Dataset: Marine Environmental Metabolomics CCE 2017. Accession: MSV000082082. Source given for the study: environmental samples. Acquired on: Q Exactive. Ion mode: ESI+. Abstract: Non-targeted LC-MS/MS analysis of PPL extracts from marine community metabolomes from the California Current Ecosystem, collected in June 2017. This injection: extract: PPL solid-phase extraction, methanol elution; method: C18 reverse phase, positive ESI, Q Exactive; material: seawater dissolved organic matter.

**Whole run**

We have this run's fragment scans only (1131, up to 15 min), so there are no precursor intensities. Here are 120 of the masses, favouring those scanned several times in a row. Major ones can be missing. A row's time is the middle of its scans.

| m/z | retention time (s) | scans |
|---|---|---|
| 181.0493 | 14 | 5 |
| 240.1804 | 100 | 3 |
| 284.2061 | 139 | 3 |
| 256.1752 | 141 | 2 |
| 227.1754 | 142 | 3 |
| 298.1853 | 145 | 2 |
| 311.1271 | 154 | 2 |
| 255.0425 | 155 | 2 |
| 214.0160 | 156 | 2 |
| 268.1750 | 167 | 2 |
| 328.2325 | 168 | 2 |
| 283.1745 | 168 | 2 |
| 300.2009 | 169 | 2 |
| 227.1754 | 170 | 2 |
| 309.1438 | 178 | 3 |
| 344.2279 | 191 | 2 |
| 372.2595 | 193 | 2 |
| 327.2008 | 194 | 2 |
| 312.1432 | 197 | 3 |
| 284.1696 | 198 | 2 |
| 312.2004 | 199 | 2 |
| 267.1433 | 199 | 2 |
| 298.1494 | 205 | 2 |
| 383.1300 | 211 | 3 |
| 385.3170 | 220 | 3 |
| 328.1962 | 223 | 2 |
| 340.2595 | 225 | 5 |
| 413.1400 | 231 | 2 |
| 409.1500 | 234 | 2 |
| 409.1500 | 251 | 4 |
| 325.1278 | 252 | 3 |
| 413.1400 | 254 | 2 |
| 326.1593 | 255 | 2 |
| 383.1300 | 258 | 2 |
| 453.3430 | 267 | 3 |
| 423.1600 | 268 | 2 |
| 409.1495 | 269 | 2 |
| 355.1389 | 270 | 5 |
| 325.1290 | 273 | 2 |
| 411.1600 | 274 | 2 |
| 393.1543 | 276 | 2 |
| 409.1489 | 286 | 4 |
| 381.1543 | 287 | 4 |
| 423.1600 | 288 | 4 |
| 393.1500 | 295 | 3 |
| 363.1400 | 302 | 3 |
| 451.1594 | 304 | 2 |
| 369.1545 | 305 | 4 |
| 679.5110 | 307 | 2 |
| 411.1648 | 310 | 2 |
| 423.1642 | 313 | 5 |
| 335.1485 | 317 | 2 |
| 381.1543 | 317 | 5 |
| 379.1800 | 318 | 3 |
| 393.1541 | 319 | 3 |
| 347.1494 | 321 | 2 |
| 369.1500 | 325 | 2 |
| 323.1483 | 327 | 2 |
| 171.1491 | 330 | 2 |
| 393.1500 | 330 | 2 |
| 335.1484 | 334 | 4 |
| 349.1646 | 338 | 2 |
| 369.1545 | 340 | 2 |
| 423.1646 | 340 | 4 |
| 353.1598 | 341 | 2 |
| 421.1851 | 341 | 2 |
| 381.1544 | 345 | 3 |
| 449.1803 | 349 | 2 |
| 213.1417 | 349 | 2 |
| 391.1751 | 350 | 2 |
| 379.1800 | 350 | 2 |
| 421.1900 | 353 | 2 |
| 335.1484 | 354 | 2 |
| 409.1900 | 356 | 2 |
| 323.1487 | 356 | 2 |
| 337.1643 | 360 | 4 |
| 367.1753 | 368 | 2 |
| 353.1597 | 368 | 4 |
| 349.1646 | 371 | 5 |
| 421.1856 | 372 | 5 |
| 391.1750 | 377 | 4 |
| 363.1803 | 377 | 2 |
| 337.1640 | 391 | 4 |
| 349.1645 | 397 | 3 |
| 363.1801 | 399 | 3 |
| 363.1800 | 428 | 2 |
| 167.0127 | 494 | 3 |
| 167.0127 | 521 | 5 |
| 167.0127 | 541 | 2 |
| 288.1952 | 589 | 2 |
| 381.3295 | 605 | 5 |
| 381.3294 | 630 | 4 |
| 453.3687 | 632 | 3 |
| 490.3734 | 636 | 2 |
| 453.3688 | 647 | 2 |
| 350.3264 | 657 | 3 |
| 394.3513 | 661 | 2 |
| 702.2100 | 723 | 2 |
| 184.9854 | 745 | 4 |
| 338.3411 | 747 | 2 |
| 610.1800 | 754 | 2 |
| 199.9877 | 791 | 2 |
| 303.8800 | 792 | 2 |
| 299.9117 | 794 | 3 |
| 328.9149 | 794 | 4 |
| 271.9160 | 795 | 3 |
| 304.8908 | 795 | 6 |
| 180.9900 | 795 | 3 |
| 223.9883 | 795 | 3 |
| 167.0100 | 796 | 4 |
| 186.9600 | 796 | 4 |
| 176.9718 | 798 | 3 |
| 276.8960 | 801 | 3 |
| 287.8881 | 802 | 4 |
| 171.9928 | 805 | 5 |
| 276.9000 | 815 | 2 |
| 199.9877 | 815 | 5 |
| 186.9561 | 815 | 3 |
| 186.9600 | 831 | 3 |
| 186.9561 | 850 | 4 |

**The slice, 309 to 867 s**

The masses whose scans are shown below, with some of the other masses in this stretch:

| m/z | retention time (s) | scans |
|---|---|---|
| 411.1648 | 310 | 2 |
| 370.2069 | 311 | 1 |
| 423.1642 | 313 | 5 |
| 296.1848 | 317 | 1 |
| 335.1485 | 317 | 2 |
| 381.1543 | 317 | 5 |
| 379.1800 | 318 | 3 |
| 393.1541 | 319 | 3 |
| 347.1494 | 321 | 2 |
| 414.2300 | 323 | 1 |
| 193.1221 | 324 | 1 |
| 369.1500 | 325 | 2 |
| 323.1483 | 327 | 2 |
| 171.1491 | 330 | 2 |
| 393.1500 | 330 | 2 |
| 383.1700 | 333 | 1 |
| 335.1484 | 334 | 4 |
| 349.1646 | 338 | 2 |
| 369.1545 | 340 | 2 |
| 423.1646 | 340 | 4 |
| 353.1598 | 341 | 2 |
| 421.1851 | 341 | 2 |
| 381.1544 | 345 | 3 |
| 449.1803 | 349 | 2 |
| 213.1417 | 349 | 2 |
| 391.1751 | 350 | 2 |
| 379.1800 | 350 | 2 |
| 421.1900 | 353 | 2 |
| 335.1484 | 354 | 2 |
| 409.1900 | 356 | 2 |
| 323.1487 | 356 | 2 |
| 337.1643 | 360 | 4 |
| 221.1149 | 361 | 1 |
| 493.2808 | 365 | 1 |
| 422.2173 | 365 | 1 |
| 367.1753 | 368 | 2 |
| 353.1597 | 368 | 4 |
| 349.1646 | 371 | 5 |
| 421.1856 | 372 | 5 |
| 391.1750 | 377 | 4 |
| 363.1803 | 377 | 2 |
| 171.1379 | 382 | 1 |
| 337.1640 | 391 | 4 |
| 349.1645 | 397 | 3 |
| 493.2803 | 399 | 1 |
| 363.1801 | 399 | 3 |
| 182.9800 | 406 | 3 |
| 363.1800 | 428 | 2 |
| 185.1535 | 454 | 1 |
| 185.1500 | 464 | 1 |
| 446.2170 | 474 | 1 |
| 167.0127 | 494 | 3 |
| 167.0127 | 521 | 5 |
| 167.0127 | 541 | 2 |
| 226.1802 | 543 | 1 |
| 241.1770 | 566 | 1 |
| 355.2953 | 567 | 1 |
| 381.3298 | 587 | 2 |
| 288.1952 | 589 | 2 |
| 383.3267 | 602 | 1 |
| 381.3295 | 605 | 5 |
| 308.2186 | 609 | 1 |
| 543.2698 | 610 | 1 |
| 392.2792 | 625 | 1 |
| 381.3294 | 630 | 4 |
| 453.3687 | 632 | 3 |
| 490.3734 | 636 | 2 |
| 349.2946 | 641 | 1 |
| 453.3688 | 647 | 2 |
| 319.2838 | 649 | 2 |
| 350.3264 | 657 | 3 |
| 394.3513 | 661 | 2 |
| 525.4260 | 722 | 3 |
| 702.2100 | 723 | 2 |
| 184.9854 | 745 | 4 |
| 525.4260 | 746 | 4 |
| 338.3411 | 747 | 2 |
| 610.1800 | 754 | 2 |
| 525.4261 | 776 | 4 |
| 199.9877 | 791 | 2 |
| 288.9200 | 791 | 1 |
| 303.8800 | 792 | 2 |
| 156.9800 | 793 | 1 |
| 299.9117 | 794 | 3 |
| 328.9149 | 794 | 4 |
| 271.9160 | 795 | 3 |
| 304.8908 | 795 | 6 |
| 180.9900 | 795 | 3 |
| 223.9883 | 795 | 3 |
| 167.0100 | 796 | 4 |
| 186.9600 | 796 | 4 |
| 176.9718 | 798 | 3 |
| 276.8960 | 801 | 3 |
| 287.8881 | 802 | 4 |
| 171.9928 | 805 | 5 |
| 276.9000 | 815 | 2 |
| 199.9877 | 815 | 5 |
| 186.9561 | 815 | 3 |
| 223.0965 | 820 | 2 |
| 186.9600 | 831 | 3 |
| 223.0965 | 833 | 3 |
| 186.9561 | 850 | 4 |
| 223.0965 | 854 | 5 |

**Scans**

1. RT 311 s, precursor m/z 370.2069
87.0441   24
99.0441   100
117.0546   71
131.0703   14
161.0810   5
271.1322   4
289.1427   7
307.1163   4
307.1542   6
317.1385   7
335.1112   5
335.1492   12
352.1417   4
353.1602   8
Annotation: Likely formula C15H28O9 ([M+NH4]+, ion C15H32NO9+). (p = 0.96). Likely class: Carboxylic acids and derivatives.
Possible structures for C15H28O9 [M+NH4]+ (probability):
COC(=O)CCOCCOCCOCCOCCOCCC(=O)O 9%
COC(=O)CCOCCOCCOCCOCCOCC(=O)OC 4%
something else 87%
Assigned peaks:
87.0441 C4H7O2+
99.0441 C5H7O2+
117.0546 C5H9O3+
131.0703 C6H11O3+
161.0810 C7H13O4+

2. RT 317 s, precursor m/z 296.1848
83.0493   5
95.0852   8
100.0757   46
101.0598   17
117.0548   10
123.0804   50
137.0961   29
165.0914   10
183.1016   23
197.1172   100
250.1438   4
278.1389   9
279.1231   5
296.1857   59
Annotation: Composition C16H26NO4+; not identified further. (p = 0.98).
Assigned peaks:
83.0493 C5H7O+
95.0852 C7H11+
100.0757 C5H10NO+
101.0598 C5H9O2+
117.0548 C5H9O3+
123.0804 C8H11O+
137.0961 C9H13O+
165.0914 C10H13O2+
183.1016 C10H15O3+
197.1172 C11H17O3+ loss of C5H9NO
250.1438 C14H20NO3+ loss of C2H6O
296.1857 C16H26NO4+ precursor

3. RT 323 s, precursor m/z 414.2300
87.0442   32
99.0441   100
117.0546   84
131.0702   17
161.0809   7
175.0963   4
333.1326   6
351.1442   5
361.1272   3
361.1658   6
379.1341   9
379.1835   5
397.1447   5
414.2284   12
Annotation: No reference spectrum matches. Ranked ion formulas (unconfirmed): C21H36NO5S+ 0.42. Low-mass fragments fit 131.0702 C6H11O3+, 117.0546 C5H9O3+, 99.0441 C5H7O2+, 87.0442 C4H7O2+.

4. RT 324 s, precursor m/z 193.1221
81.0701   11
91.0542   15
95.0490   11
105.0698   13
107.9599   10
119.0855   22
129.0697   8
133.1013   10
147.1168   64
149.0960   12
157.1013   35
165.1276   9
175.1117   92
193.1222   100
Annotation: Composition C12H17O2+; not identified further. (p = 1.00).
Assigned peaks:
81.0701 C6H9+
91.0542 C7H7+
95.0490 C6H7O+ loss of C6H10O
105.0698 C8H9+ loss of C4H8O2
119.0855 C9H11+ loss of C3H6O2
129.0697 C10H9+
133.1013 C10H13+ loss of C2H4O2
147.1168 C11H15+ loss of CH2O2
149.0960 C10H13O+ loss of C2H4O
157.1013 C12H13+ loss of 2 H2O
165.1276 C11H17O+ loss of CO
175.1117 C12H15O+ loss of H2O
193.1222 C12H17O2+ precursor

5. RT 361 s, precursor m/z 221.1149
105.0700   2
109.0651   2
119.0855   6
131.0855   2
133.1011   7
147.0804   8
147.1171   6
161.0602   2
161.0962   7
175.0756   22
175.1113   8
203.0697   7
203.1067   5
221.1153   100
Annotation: Best ion formula, uncertain: C11H18NaO3+. This spectrum alone may not be enough to confirm it.

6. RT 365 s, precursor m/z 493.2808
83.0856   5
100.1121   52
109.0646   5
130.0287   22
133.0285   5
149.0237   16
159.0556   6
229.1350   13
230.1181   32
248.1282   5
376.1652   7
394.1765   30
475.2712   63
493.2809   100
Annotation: Likely formula C28H36N4O4 ([M+H]+, ion C28H37N4O4+). (p = 0.92).
Possible structures for C28H36N4O4 [M+H]+ (probability):
O=C1NCCCCCCNC(=O)c2cccc(c2)C(=O)NCCCCCCNC(=O)c2cccc1c2 15%
O=C1NCCCCCCNC(=O)c2ccc(cc2)C(=O)NCCCCCCNC(=O)c2ccc1cc2 6%
something else 79%
Assigned peaks:
83.0856 C6H11+
100.1121 C6H14N+
109.0646 C7H9O+
133.0285 C8H5O2+
149.0237 C8H5O3+
159.0556 C9H7N2O+
230.1181 C14H16NO2+
248.1282 C14H18NO3+
376.1652 C22H22N3O3+
394.1765 C22H24N3O4+ loss of C6H13N
475.2712 C28H35N4O3+ loss of H2O
493.2809 C28H37N4O4+ precursor

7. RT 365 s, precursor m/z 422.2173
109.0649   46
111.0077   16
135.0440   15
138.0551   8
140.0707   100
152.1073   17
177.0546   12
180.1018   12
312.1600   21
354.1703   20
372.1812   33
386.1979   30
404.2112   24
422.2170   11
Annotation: Composition C22H32NO7+; not identified further. (p = 0.99).
Assigned peaks:
109.0649 C7H9O+
111.0077 C5H3O3+
135.0440 C8H7O2+
138.0551 C7H8NO2+
140.0707 C7H10NO2+
152.1073 C9H14NO+
177.0546 C10H9O3+
180.1018 C10H14NO2+
312.1600 C19H22NO3+
354.1703 C21H24NO4+
372.1812 C21H26NO5+
386.1979 C22H28NO5+ loss of 2 H2O
422.2170 C22H32NO7+ precursor

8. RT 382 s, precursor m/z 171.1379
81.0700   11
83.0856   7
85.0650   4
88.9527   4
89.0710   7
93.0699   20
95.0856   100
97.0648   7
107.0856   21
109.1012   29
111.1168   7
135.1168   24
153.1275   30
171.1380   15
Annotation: Likely formula C10H18O2 ([M+H]+, ion C10H19O2+). (p = 0.99).
Possible structures for C10H18O2 [M+H]+ (probability):
3-propan-2-ylheptane-2,6-dione, CC(=O)CCC(C(C)=O)C(C)C 21%
delta-Decalactone, CCCCCC1CCCC(=O)O1 8%
decane-2,9-dione, CC(=O)CCCCCCC(C)=O 4%
something else 67%
Assigned peaks:
81.0700 C6H9+ loss of C4H10O2
83.0856 C6H11+ loss of C4H8O2
85.0650 C5H9O+ loss of C5H10O
93.0699 C7H9+
95.0856 C7H11+ loss of C3H8O2
97.0648 C6H9O+ loss of C4H10O
107.0856 C8H11+
109.1012 C8H13+ loss of C2H6O2
111.1168 C8H15+ loss of C2H4O2
135.1168 C10H15+ loss of 2 H2O
153.1275 C10H17O+ loss of H2O
171.1380 C10H19O2+ precursor

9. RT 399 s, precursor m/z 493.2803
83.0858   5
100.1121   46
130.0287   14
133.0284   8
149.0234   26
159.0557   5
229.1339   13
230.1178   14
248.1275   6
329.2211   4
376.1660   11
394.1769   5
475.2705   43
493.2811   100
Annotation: Likely formula C28H36N4O4 ([M+H]+, ion C28H37N4O4+). (p = 0.94).
Possible structures for C28H36N4O4 [M+H]+ (probability):
O=C1NCCCCCCNC(=O)c2cccc(c2)C(=O)NCCCCCCNC(=O)c2cccc1c2 18%
O=C1NCCCCCCNC(=O)c2ccc(cc2)C(=O)NCCCCCCNC(=O)c2ccc1cc2 6%
something else 76%
Assigned peaks:
83.0858 C6H11+
100.1121 C6H14N+
133.0284 C8H5O2+
149.0234 C8H5O3+
159.0557 C9H7N2O+
229.1339 C14H17N2O+
230.1178 C14H16NO2+
248.1275 C14H18NO3+
329.2211 C20H29N2O2+
376.1660 C22H22N3O3+
394.1769 C22H24N3O4+ loss of C6H13N
475.2705 C28H35N4O3+ loss of H2O
493.2811 C28H37N4O4+ precursor

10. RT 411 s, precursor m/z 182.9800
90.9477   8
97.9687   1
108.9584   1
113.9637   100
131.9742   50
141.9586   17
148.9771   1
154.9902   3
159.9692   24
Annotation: Likely inorganic or metal-containing ion. (p = 0.80)

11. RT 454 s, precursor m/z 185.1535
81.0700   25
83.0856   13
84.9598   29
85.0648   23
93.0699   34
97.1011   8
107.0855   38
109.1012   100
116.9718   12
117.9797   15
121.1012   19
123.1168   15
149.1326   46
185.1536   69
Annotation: Likely formula C11H20O2 ([M+H]+, ion C11H21O2+). (p = 0.91).
Assigned peaks:
81.0700 C6H9+
83.0856 C6H11+
85.0648 C5H9O+
93.0699 C7H9+
97.1011 C7H13+ loss of C4H8O2
107.0855 C8H11+
109.1012 C8H13+ loss of C3H8O2
121.1012 C9H13+
123.1168 C9H15+ loss of C2H6O2
149.1326 C11H17+ loss of 2 H2O
185.1536 C11H21O2+ precursor

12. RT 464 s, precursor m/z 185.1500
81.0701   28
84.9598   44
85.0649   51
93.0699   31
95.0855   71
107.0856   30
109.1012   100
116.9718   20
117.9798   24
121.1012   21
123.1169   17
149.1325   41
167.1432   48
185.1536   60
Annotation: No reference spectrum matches. No formula scored well.

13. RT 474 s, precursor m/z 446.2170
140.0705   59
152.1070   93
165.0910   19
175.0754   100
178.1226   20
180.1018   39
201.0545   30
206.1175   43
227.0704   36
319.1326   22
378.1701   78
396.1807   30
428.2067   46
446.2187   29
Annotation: Composition C24H32NO7+; not identified further. (p = 0.98).
Assigned peaks:
140.0705 C7H10NO2+
152.1070 C9H14NO+
165.0910 C10H13O2+
175.0754 C11H11O2+
178.1226 C11H16NO+
180.1018 C10H14NO2+
201.0545 C12H9O3+
206.1175 C12H16NO2+
227.0704 C14H11O3+
319.1326 C21H19O3+
378.1701 C23H24NO4+
396.1807 C23H26NO5+
428.2067 C24H30NO6+ loss of H2O
446.2187 C24H32NO7+ precursor

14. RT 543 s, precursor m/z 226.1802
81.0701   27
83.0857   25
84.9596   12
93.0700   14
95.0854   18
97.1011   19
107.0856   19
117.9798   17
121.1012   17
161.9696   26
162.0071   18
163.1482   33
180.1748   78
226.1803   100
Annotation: Composition C13H24NO2+; not identified further. (p = 1.00).
Assigned peaks:
81.0701 C6H9+
83.0857 C6H11+
93.0700 C7H9+
95.0854 C7H11+
97.1011 C7H13+
107.0856 C8H11+
121.1012 C9H13+
163.1482 C12H19+ loss of CH5NO2
180.1748 C12H22N+ loss of CH2O2
226.1803 C13H24NO2+ precursor

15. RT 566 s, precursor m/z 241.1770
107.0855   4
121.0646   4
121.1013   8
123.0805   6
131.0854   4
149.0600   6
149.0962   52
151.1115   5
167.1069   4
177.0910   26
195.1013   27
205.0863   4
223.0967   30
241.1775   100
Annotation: Best ion formula, uncertain: C12H26NaO3+. A better scan would help confirm this. Much of the strong signal is not assigned to this ion.

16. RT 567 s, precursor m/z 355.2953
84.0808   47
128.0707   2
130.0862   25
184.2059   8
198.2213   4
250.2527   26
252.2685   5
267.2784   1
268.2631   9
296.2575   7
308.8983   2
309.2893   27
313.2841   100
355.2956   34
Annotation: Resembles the [M+H]+ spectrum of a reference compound (CCCCCCCCCCCCNCCCCC(NC(C)=O)C(=O)O, m/z 357.3112); the precursor differs by -H2. Formula C20H38N2O3, [M+H]+. The scaffold is a hypothesis.
Assigned peaks:
84.0808 C5H10N+
128.0707 C6H10NO2+
130.0862 C6H12NO2+
184.2059 C12H26N+
250.2527 C17H32N+
252.2685 C17H34N+
268.2631 C17H34NO+ loss of C3H5NO2
313.2841 C18H37N2O2+ loss of C2H2O
355.2956 C20H39N2O3+ precursor

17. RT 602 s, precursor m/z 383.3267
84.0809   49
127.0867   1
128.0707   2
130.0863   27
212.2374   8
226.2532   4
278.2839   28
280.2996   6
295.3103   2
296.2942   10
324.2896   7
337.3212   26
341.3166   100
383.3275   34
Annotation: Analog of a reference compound (CCCCCCCCCCNCCCCC(NC(C)=O)C(=O)O); mass difference +54.0470, +C4H6. Formula C22H42N2O3, [M+H]+. The scaffold is a hypothesis.
Assigned peaks:
84.0809 C5H10N+
130.0863 C6H12NO2+
212.2374 C14H30N+
226.2532 C15H32N+
278.2839 C19H36N+
280.2996 C19H38N+
296.2942 C19H38NO+ loss of C3H5NO2
341.3166 C20H41N2O2+ loss of C2H2O
383.3275 C22H43N2O3+ precursor

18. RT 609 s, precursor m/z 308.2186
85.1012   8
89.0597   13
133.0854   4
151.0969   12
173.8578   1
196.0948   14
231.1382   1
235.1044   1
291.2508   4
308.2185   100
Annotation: Composition C16H31NNaO3+; not identified further. This ion alone may not settle the call. (p = 0.94).
Assigned peaks:
85.1012 C6H13+
196.0948 C8H15NNaO3+
308.2185 C16H31NNaO3+ precursor

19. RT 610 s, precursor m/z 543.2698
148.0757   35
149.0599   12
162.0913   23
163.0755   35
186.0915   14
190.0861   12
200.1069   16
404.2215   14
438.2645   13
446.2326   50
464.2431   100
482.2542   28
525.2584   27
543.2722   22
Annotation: Composition C29H39N2O8+; not identified further. (p = 0.98).
Assigned peaks:
148.0757 C9H10NO+
149.0599 C9H9O2+
162.0913 C10H12NO+
163.0755 C10H11O2+
186.0915 C12H12NO+
190.0861 C11H12NO2+
200.1069 C13H14NO+
404.2215 C26H30NO3+
438.2645 C27H36NO4+
446.2326 C28H32NO4+
464.2431 C28H34NO5+ loss of CH5NO3
482.2542 C28H36NO6+ loss of CH3NO2
525.2584 C29H37N2O7+ loss of H2O
543.2722 C29H39N2O8+ precursor

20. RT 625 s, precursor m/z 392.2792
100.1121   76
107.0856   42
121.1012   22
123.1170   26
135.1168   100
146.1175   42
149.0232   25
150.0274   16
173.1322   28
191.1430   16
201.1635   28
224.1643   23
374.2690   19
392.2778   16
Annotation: Composition C23H38NO4+; not identified further. (p = 0.99).
Assigned peaks:
100.1121 C6H14N+
107.0856 C8H11+
121.1012 C9H13+
123.1170 C9H15+
135.1168 C10H15+
146.1175 C7H16NO2+
149.0232 C8H5O3+
173.1322 C13H17+
191.1430 C13H19O+
201.1635 C15H21+
224.1643 C13H22NO2+
374.2690 C23H36NO3+ loss of H2O
392.2778 C23H38NO4+ precursor

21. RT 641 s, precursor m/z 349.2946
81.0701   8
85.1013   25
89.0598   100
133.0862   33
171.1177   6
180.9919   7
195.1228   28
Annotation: Composition C19H41O5+; not identified further. (p = 1.00). Likely class: Organooxygen compounds.
Assigned peaks:
81.0701 C6H9+
85.1013 C6H13+
195.1228 C8H19O5+

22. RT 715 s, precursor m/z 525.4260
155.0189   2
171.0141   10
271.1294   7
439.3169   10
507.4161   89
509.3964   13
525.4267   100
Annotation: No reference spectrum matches. Ranked ion formulas (unconfirmed): C30H57N2O5+ 0.88; C33H58NaO3+ 0.09. The first would be C30H56N2O5 as [M+H]+. Under C30H57N2O5+: assigned ions: 509.3964 C29H53N2O5+, 507.4161 C30H55N2O4+, 439.3169 C24H43N2O5+, 271.1294 C12H19N2O5+. Mass differences fit H2O to 507.4161.

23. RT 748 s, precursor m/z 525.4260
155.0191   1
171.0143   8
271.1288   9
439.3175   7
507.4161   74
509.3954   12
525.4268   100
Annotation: Formula only (level 4): C30H56N2O5, [M+H]+.
Assigned peaks:
271.1288 C12H19N2O5+
439.3175 C24H43N2O5+ loss of C6H14
507.4161 C30H55N2O4+ loss of H2O
509.3954 C29H53N2O5+ loss of CH4
525.4268 C30H57N2O5+ precursor

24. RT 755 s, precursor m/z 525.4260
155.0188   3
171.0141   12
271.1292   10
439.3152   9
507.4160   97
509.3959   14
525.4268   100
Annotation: C30H57N2O5+ fits the precursor's mass; [M+H]+ of C30H56N2O5. Structure not assigned.
Assigned peaks:
271.1292 C12H19N2O5+
439.3152 C24H43N2O5+ loss of C6H14
507.4160 C30H55N2O4+ loss of H2O
509.3959 C29H53N2O5+ loss of CH4
525.4268 C30H57N2O5+ precursor

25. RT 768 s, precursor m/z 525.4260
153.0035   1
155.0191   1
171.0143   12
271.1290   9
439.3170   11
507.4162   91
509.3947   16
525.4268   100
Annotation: C30H57N2O5+ fits the precursor's mass; [M+H]+ of C30H56N2O5. Structure not assigned.
Assigned peaks:
271.1290 C12H19N2O5+
439.3170 C24H43N2O5+ loss of C6H14
507.4162 C30H55N2O4+ loss of H2O
509.3947 C29H53N2O5+ loss of CH4
525.4268 C30H57N2O5+ precursor

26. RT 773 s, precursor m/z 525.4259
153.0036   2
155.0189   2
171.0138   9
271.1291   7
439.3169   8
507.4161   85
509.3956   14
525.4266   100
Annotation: Best formula C30H56N2O5 as [M+H]+; not identified further.
Assigned peaks:
271.1291 C12H19N2O5+
439.3169 C24H43N2O5+ loss of C6H14
507.4161 C30H55N2O4+ loss of H2O
509.3956 C29H53N2O5+ loss of CH4
525.4266 C30H57N2O5+ precursor

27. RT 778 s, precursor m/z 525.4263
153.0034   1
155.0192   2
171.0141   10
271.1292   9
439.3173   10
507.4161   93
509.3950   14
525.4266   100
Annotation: Formula only (level 4): C30H56N2O5, [M+H]+.
Assigned peaks:
271.1292 C12H19N2O5+
439.3173 C24H43N2O5+ loss of C6H14
507.4161 C30H55N2O4+ loss of H2O
509.3950 C29H53N2O5+ loss of CH4
525.4266 C30H57N2O5+ precursor

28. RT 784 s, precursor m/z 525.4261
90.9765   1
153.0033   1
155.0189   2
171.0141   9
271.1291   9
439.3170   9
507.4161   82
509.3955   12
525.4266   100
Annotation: Formula C30H56N2O5 ([M+H]+), rings plus double bonds: 4. No structure assigned.
Assigned peaks:
271.1291 C12H19N2O5+
439.3170 C24H43N2O5+ loss of C6H14
507.4161 C30H55N2O4+ loss of H2O
509.3955 C29H53N2O5+ loss of CH4
525.4266 C30H57N2O5+ precursor

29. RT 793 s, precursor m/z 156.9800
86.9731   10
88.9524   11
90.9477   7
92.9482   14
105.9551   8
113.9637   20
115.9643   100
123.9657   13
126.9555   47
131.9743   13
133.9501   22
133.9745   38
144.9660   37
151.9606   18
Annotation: Likely inorganic or metal-containing ion. (p = 0.80)

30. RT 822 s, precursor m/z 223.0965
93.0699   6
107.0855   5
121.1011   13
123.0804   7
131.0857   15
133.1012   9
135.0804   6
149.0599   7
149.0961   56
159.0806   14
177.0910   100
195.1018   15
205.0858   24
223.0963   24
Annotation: Likely formula C12H14O4 ([M+H]+, ion C12H15O4+). (p = 0.86).
Assigned peaks:
93.0699 C7H9+
107.0855 C8H11+
121.1011 C9H13+
123.0804 C8H11O+
131.0857 C10H11+ loss of C2H4O4
133.1012 C10H13+ loss of C2H2O4
135.0804 C9H11O+ loss of C3H4O3
149.0599 C9H9O2+ loss of C3H6O2
149.0961 C10H13O+ loss of C2H2O3
159.0806 C11H11O+ loss of CH2O2 + H2O
177.0910 C11H13O2+ loss of CH2O2
195.1018 C11H15O3+ loss of CO
205.0858 C12H13O3+ loss of H2O
223.0963 C12H15O4+ precursor

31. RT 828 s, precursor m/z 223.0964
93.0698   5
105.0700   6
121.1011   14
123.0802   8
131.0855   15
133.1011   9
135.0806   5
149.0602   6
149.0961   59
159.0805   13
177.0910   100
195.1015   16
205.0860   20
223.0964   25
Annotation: Likely formula C12H14O4 ([M+H]+, ion C12H15O4+). (p = 0.86).
Assigned peaks:
93.0698 C7H9+
105.0700 C8H9+
121.1011 C9H13+
123.0802 C8H11O+
131.0855 C10H11+ loss of C2H4O4
133.1011 C10H13+ loss of C2H2O4
135.0806 C9H11O+ loss of C3H4O3
149.0602 C9H9O2+ loss of C3H6O2
149.0961 C10H13O+ loss of C2H2O3
159.0805 C11H11O+ loss of CH2O2 + H2O
177.0910 C11H13O2+ loss of CH2O2
195.1015 C11H15O3+ loss of CO
205.0860 C12H13O3+ loss of H2O
223.0964 C12H15O4+ precursor

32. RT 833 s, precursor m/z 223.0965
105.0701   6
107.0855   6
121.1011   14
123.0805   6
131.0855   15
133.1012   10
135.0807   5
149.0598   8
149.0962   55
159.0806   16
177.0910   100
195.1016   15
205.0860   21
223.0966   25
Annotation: Likely formula C12H14O4 ([M+H]+, ion C12H15O4+). (p = 0.86).
Assigned peaks:
105.0701 C8H9+
107.0855 C8H11+
121.1011 C9H13+
123.0805 C8H11O+
131.0855 C10H11+ loss of C2H4O4
133.1012 C10H13+ loss of C2H2O4
135.0807 C9H11O+ loss of C3H4O3
149.0598 C9H9O2+ loss of C3H6O2
149.0962 C10H13O+ loss of C2H2O3
159.0806 C11H11O+ loss of CH2O2 + H2O
177.0910 C11H13O2+ loss of CH2O2
195.1016 C11H15O3+ loss of CO
205.0860 C12H13O3+ loss of H2O
223.0966 C12H15O4+ precursor

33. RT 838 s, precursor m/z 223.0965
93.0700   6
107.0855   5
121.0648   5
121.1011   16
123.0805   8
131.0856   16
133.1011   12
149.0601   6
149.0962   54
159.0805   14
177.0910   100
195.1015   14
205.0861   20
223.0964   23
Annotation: Likely formula C12H14O4 ([M+H]+, ion C12H15O4+). (p = 0.86).
Assigned peaks:
93.0700 C7H9+
107.0855 C8H11+
121.0648 C8H9O+
121.1011 C9H13+
123.0805 C8H11O+
131.0856 C10H11+ loss of C2H4O4
133.1011 C10H13+ loss of C2H2O4
149.0601 C9H9O2+ loss of C3H6O2
149.0962 C10H13O+ loss of C2H2O3
159.0805 C11H11O+ loss of CH2O2 + H2O
177.0910 C11H13O2+ loss of CH2O2
195.1015 C11H15O3+ loss of CO
205.0861 C12H13O3+ loss of H2O
223.0964 C12H15O4+ precursor

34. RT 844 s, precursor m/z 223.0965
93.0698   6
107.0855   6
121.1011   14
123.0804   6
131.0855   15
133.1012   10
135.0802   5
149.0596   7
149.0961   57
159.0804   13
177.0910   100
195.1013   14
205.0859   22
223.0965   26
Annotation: Likely formula C12H14O4 ([M+H]+, ion C12H15O4+). (p = 0.86).
Assigned peaks:
93.0698 C7H9+
107.0855 C8H11+
121.1011 C9H13+
123.0804 C8H11O+
131.0855 C10H11+ loss of C2H4O4
133.1012 C10H13+ loss of C2H2O4
135.0802 C9H11O+ loss of C3H4O3
149.0596 C9H9O2+ loss of C3H6O2
149.0961 C10H13O+ loss of C2H2O3
159.0804 C11H11O+ loss of CH2O2 + H2O
177.0910 C11H13O2+ loss of CH2O2
195.1013 C11H15O3+ loss of CO
205.0859 C12H13O3+ loss of H2O
223.0965 C12H15O4+ precursor

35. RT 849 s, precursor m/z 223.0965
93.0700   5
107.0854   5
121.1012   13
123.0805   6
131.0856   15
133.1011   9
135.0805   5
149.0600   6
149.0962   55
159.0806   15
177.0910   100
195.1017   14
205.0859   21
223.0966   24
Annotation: Likely formula C12H14O4 ([M+H]+, ion C12H15O4+). (p = 0.86).
Assigned peaks:
93.0700 C7H9+
107.0854 C8H11+
121.1012 C9H13+
123.0805 C8H11O+
131.0856 C10H11+ loss of C2H4O4
133.1011 C10H13+ loss of C2H2O4
135.0805 C9H11O+ loss of C3H4O3
149.0600 C9H9O2+ loss of C3H6O2
149.0962 C10H13O+ loss of C2H2O3
159.0806 C11H11O+ loss of CH2O2 + H2O
177.0910 C11H13O2+ loss of CH2O2
195.1017 C11H15O3+ loss of CO
205.0859 C12H13O3+ loss of H2O
223.0966 C12H15O4+ precursor

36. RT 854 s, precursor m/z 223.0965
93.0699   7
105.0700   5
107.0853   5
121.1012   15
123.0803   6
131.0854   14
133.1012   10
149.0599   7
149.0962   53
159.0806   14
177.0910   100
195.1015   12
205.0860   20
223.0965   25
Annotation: Likely formula C12H14O4 ([M+H]+, ion C12H15O4+). (p = 0.86).
Assigned peaks:
93.0699 C7H9+
105.0700 C8H9+
107.0853 C8H11+
121.1012 C9H13+
123.0803 C8H11O+
131.0854 C10H11+ loss of C2H4O4
133.1012 C10H13+ loss of C2H2O4
149.0599 C9H9O2+ loss of C3H6O2
149.0962 C10H13O+ loss of C2H2O3
159.0806 C11H11O+ loss of CH2O2 + H2O
177.0910 C11H13O2+ loss of CH2O2
195.1015 C11H15O3+ loss of CO
205.0860 C12H13O3+ loss of H2O
223.0965 C12H15O4+ precursor

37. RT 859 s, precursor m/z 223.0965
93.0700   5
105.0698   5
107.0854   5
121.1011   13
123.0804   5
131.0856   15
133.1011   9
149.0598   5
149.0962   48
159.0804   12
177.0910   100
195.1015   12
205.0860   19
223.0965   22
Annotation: Likely formula C12H14O4 ([M+H]+, ion C12H15O4+). (p = 0.86).
Assigned peaks:
93.0700 C7H9+
105.0698 C8H9+
107.0854 C8H11+
121.1011 C9H13+
123.0804 C8H11O+
131.0856 C10H11+ loss of C2H4O4
133.1011 C10H13+ loss of C2H2O4
149.0598 C9H9O2+ loss of C3H6O2
149.0962 C10H13O+ loss of C2H2O3
159.0804 C11H11O+ loss of CH2O2 + H2O
177.0910 C11H13O2+ loss of CH2O2
195.1015 C11H15O3+ loss of CO
205.0860 C12H13O3+ loss of H2O
223.0965 C12H15O4+ precursor

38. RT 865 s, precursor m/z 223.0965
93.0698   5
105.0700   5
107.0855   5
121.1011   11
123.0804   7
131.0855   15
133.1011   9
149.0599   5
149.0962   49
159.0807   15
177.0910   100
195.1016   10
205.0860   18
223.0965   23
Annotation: Likely formula C12H14O4 ([M+H]+, ion C12H15O4+). (p = 0.86).
Assigned peaks:
93.0698 C7H9+
105.0700 C8H9+
107.0855 C8H11+
121.1011 C9H13+
123.0804 C8H11O+
131.0855 C10H11+ loss of C2H4O4
133.1011 C10H13+ loss of C2H2O4
149.0599 C9H9O2+ loss of C3H6O2
149.0962 C10H13O+ loss of C2H2O3
159.0807 C11H11O+ loss of CH2O2 + H2O
177.0910 C11H13O2+ loss of CH2O2
195.1016 C11H15O3+ loss of CO
205.0860 C12H13O3+ loss of H2O
223.0965 C12H15O4+ precursor

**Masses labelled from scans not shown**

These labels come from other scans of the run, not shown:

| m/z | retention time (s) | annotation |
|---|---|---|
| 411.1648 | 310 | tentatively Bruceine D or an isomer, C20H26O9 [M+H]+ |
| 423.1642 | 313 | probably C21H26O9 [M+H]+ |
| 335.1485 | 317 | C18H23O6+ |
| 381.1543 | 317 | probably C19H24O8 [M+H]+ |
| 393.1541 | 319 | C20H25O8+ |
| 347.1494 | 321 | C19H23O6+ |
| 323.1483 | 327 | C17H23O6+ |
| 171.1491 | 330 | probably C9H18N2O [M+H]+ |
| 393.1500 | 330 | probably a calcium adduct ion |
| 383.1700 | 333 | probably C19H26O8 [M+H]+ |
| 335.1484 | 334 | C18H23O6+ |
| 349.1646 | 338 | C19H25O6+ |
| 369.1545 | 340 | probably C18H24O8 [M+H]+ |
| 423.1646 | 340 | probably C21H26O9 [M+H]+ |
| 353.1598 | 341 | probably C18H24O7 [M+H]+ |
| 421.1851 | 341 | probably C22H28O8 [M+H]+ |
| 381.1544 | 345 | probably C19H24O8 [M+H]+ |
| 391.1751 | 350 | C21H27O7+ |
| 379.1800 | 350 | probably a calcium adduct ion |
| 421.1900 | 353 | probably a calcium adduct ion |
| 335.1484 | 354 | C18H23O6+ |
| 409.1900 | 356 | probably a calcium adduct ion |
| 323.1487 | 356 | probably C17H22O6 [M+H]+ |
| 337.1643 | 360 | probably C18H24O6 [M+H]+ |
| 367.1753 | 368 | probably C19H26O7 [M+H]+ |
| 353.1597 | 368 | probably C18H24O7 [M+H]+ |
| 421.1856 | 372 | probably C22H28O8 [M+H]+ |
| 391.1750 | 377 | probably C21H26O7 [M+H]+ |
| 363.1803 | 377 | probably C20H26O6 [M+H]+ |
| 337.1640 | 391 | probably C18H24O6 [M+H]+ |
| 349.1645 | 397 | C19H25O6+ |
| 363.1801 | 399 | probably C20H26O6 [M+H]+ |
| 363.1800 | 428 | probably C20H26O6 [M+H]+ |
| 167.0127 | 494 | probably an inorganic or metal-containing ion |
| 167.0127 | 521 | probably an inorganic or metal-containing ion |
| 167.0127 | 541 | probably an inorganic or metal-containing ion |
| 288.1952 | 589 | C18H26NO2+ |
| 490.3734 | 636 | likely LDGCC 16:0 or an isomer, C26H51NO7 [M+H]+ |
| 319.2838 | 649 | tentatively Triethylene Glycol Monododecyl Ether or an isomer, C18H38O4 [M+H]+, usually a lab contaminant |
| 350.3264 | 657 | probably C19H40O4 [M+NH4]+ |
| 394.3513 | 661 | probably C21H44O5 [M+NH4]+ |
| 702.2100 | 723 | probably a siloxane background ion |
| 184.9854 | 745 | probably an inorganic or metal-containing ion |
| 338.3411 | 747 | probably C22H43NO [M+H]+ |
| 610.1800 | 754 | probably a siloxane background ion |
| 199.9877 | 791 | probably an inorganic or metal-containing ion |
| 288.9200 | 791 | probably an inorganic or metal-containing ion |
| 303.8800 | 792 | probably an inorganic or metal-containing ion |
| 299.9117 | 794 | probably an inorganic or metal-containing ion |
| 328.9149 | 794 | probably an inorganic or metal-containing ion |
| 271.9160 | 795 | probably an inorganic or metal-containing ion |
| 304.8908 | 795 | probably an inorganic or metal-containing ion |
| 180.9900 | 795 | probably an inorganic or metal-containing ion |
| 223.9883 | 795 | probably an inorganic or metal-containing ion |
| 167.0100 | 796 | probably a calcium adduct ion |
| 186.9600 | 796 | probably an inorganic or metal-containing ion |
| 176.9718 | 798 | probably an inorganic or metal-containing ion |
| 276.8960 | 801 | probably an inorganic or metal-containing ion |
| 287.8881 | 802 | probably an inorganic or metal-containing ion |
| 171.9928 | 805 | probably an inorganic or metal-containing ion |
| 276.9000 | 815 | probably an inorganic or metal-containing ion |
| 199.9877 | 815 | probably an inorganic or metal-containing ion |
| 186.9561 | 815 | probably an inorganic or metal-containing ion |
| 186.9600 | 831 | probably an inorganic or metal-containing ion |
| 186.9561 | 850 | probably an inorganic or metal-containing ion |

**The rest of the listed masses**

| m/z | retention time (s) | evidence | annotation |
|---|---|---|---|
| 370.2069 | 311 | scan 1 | probably C15H28O9 [M+NH4]+ |
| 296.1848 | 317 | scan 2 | C16H26NO4+ |
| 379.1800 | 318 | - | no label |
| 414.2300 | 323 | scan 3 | no label |
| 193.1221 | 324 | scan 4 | C12H17O2+ |
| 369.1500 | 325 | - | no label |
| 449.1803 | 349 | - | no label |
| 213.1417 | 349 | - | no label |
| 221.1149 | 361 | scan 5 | tentatively C11H18NaO3+ |
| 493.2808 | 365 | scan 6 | probably C28H36N4O4 [M+H]+ |
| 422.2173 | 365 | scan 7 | C22H32NO7+ |
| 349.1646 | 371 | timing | probably [M+H-H2O]+ of the molecule that gives 367.1753 (C19H26O7) |
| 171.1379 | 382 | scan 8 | probably C10H18O2 [M+H]+ |
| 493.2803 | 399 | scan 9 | probably C28H36N4O4 [M+H]+ |
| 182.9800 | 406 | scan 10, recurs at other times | probably an inorganic or metal-containing ion (perhaps background, or a peak's tail) |
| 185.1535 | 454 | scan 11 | probably C11H20O2 [M+H]+ |
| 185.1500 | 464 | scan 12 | no label |
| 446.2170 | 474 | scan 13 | C24H32NO7+ |
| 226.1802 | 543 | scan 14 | C13H24NO2+ |
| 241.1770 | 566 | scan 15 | tentatively C12H26NaO3+ (the spectrum may be mixed) |
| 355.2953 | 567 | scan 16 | probably C20H38N2O3 [M+H]+ |
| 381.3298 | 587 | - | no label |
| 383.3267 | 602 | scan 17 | probably C22H42N2O3 [M+H]+ |
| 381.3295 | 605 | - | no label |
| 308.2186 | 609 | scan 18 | probably C16H31NNaO3+ |
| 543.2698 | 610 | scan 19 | C29H39N2O8+ |
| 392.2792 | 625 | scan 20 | C23H38NO4+ |
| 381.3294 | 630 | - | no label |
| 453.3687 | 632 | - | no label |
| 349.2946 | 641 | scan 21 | C19H41O5+ |
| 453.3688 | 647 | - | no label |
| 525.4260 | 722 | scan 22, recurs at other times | no label (perhaps background, or a peak's tail) |
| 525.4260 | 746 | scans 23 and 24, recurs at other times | probably C30H56N2O5 [M+H]+ (perhaps background, or a peak's tail) |
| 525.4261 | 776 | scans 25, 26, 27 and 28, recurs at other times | probably C30H56N2O5 [M+H]+ (perhaps background, or a peak's tail) |
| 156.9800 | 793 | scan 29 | probably an inorganic or metal-containing ion |
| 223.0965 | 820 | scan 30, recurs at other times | probably C12H14O4 [M+H]+ (perhaps background, or a peak's tail) |
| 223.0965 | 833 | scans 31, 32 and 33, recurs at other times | probably C12H14O4 [M+H]+ (perhaps background, or a peak's tail) |
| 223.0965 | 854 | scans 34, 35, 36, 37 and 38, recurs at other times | probably C12H14O4 [M+H]+ (perhaps background, or a peak's tail) |

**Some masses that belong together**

- At 368 s, 2 masses probably come from one molecule, C19H26O7: 367.1753 [M+H]+ and 349.1646 [M+H-H2O]+.